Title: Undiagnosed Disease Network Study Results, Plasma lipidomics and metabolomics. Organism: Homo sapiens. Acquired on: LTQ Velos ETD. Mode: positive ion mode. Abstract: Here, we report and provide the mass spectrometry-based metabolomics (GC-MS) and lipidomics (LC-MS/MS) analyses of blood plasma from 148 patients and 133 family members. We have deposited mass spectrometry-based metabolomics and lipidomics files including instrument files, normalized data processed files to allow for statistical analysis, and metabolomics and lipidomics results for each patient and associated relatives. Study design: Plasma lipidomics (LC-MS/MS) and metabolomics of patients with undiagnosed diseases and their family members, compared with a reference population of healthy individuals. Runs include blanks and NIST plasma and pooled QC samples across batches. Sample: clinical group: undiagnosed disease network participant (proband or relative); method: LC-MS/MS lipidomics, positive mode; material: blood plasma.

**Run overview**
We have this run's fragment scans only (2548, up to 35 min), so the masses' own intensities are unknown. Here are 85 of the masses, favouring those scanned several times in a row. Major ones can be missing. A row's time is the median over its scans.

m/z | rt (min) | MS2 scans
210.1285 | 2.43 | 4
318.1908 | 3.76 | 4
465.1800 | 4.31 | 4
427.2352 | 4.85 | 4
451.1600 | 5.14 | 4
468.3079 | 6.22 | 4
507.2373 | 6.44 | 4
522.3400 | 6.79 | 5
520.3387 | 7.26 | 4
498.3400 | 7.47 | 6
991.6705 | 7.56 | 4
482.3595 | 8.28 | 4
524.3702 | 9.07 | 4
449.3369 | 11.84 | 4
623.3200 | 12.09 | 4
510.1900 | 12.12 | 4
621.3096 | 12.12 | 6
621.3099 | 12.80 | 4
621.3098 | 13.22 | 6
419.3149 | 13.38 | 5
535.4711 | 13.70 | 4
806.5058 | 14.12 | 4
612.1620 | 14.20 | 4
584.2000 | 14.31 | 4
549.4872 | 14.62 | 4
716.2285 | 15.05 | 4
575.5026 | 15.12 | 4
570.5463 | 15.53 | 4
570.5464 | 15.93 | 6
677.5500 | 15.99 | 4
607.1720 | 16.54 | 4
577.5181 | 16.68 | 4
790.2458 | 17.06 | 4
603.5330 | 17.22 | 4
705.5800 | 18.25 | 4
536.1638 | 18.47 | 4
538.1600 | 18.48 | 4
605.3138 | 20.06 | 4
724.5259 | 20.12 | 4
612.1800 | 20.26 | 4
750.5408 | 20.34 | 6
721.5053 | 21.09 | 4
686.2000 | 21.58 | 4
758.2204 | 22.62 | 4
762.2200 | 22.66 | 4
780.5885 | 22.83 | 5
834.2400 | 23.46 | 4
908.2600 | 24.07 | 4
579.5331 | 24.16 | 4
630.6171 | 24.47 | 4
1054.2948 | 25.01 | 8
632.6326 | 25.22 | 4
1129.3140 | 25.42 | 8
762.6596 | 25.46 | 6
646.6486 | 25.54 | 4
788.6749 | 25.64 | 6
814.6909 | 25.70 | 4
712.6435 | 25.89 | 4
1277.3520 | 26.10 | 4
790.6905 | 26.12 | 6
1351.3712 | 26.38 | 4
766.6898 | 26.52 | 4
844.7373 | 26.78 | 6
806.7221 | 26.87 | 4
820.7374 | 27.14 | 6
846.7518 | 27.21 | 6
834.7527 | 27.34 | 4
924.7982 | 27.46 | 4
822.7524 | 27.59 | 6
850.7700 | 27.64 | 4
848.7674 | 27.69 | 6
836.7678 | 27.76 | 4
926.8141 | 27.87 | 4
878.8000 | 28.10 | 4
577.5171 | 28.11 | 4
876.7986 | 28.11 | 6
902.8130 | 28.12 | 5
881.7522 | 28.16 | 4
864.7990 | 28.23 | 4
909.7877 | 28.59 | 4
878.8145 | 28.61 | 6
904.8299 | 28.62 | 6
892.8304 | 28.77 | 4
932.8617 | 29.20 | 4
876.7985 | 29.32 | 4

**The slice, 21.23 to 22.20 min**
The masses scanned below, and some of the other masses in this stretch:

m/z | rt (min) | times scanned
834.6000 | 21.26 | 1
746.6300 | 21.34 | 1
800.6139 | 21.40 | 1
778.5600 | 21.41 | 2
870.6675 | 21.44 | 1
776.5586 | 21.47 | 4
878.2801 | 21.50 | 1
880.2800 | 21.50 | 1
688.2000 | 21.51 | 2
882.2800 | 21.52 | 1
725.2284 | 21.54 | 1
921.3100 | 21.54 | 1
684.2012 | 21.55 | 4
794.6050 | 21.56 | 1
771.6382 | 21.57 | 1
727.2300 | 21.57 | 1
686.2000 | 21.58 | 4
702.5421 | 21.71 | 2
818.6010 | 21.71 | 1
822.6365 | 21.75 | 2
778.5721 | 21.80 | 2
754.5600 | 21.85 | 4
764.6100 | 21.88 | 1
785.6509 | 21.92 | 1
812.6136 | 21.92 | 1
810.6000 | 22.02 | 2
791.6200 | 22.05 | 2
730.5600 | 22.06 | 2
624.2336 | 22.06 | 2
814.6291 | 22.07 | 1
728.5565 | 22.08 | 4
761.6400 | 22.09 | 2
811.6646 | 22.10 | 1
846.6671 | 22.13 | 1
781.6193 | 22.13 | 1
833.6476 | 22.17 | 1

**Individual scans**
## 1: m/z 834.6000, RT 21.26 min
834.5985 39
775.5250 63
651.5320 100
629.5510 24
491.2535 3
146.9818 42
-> Best ion formula, uncertain: C46H86NNaO8P+. Confidence 0.59. Class: Glycerophospholipids.
Peaks: 146.9818 = C2H5NaO4P+; 629.5510 = C41H73O4+; 775.5250 = C43H77NaO8P+ (C3H9N lost); 834.5985 = C46H86NNaO8P+ (precursor)

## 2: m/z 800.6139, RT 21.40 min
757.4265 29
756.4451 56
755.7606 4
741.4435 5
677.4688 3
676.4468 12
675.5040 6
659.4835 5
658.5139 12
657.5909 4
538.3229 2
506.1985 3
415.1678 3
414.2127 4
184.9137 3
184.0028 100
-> Best ion formula, uncertain: C45H87NO8P+.

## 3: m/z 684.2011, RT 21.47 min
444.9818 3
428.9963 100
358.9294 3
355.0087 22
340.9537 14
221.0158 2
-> Likely siloxane background ion. This scan alone may not settle the call. Confidence 0.93.

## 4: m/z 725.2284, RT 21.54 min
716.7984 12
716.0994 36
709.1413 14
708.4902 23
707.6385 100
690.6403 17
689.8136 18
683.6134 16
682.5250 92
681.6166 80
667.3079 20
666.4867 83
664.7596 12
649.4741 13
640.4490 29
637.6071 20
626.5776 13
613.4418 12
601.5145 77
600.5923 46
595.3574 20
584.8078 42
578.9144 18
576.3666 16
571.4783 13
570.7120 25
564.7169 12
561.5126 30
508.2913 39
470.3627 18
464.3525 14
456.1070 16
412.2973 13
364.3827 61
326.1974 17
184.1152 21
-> Best ion formula, uncertain: C33H41O18+. This scan alone may not settle the call. Some main peaks are unassigned, so the spectrum may be mixed.

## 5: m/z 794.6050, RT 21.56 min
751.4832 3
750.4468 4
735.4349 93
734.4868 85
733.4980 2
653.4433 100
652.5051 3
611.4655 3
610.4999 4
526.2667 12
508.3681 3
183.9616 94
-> Best ion formula, uncertain: C46H85NO7P+. This scan alone may not settle the call. Some main peaks are unassigned, so the spectrum may be mixed.

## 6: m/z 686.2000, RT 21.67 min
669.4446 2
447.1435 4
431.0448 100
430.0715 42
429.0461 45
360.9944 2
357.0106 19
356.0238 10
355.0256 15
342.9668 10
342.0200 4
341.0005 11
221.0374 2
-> Likely siloxane background ion. This scan alone may not settle the call. Confidence 0.93.

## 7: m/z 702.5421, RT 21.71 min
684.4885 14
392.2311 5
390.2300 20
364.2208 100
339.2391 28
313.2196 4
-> Best ion formula, uncertain: C39H77NO7P+. This scan alone may not settle the call.

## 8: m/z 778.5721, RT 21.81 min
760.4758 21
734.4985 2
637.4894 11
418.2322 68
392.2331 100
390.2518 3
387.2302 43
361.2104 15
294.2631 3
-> Best ion formula, uncertain: C45H81NO7P+. This scan alone may not settle the call. Confidence 0.79.

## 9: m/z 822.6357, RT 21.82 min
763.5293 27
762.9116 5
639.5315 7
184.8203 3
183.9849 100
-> Best ion formula, uncertain: C48H89NO7P+. This scan alone may not settle the call. Some main peaks are unassigned, so the spectrum may be mixed.

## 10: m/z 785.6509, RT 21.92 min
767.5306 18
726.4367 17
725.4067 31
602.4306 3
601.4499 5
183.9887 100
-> Probably SM 40:2;O2, C45H89N2O6P, as [M+H]+. Confidence 0.84.

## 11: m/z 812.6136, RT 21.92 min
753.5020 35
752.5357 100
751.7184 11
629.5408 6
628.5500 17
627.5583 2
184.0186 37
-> Best ion formula, uncertain: C46H87NO8P+. This scan alone may not settle the call.

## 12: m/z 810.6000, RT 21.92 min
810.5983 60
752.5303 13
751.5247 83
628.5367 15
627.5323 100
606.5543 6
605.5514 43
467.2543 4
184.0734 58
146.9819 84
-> Ion formula C44H86NNaO8P+; adduct and structure open. This scan alone may not settle the call. Confidence 0.91.
Peaks: 146.9819 = C2H5NaO4P+; 605.5514 = C39H73O4+; 751.5247 = C41H77NaO8P+ (C3H9N lost); 810.5983 = C44H86NNaO8P+ (precursor)

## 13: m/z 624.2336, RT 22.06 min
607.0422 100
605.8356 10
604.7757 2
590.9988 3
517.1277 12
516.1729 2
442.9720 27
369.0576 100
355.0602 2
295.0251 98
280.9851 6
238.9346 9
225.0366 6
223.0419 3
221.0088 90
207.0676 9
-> Likely siloxane background ion. This scan alone may not settle the call. Confidence 0.93.

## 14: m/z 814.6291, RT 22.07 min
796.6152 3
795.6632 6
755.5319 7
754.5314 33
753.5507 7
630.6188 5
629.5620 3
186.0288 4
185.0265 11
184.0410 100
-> Best ion formula, uncertain: C46H89NO8P+. This scan alone may not settle the call.

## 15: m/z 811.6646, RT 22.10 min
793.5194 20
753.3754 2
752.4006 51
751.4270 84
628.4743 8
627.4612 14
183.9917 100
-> Best ion formula, uncertain: C47H92N2O6P+. This scan alone may not settle the call. Some main peaks are unassigned, so the spectrum may be mixed.

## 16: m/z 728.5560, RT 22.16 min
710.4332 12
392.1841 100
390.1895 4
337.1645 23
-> Likely formula C41H78NO7P ([M+H]+, ion C41H79NO7P+). This scan alone may not settle the call. Confidence 0.74.

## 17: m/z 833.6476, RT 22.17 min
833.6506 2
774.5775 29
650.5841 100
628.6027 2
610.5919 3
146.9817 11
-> Probably SM 42:3;O2, C47H91N2O6P, as [M+Na]+. Confidence 0.88.
Peaks: 146.9817 = C2H5NaO4P+; 774.5775 = C44H82NNaO6P+ (C3H9N lost); 833.6506 = C47H91N2NaO6P+ (precursor)

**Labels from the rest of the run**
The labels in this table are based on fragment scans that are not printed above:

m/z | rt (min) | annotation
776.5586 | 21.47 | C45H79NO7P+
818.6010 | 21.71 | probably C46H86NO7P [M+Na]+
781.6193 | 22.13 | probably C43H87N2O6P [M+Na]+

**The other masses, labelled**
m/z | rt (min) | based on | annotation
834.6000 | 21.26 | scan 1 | tentatively C46H86NNaO8P+
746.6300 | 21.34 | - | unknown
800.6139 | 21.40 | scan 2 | tentatively C45H87NO8P+
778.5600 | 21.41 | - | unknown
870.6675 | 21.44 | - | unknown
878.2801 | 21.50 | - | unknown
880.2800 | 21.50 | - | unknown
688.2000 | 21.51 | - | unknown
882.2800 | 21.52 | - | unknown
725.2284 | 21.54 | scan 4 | tentatively C33H41O18+ (the spectrum may be mixed)
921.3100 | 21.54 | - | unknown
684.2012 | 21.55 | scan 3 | probably a siloxane background ion
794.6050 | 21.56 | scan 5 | tentatively C46H85NO7P+ (the spectrum may be mixed)
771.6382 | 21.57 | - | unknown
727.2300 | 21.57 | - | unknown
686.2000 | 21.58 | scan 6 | probably a siloxane background ion
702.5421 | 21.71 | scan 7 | tentatively C39H77NO7P+
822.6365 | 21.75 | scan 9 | tentatively C48H89NO7P+ (the spectrum may be mixed)
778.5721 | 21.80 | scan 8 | tentatively C45H81NO7P+
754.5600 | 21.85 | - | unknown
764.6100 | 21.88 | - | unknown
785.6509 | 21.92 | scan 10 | likely SM 40:2;O2, C45H89N2O6P [M+H]+
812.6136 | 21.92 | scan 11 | tentatively C46H87NO8P+
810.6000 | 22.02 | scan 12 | probably C44H86NNaO8P+
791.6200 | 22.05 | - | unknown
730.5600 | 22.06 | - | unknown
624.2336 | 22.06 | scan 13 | probably a siloxane background ion
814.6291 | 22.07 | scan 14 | tentatively C46H89NO8P+
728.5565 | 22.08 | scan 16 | probably C41H78NO7P [M+H]+
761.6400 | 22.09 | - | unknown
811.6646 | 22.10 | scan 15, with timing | probably [M+H]+ of the molecule that gives 833.6476 (likely SM 42:3;O2)
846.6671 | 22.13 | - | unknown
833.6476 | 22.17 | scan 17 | likely SM 42:3;O2, C47H91N2O6P [M+Na]+

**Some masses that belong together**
- At 22.17 min, 2 masses probably come from one molecule, likely SM 42:3;O2 (C47H91N2O6P): 833.6476 [M+Na]+ and 811.6646 [M+H]+.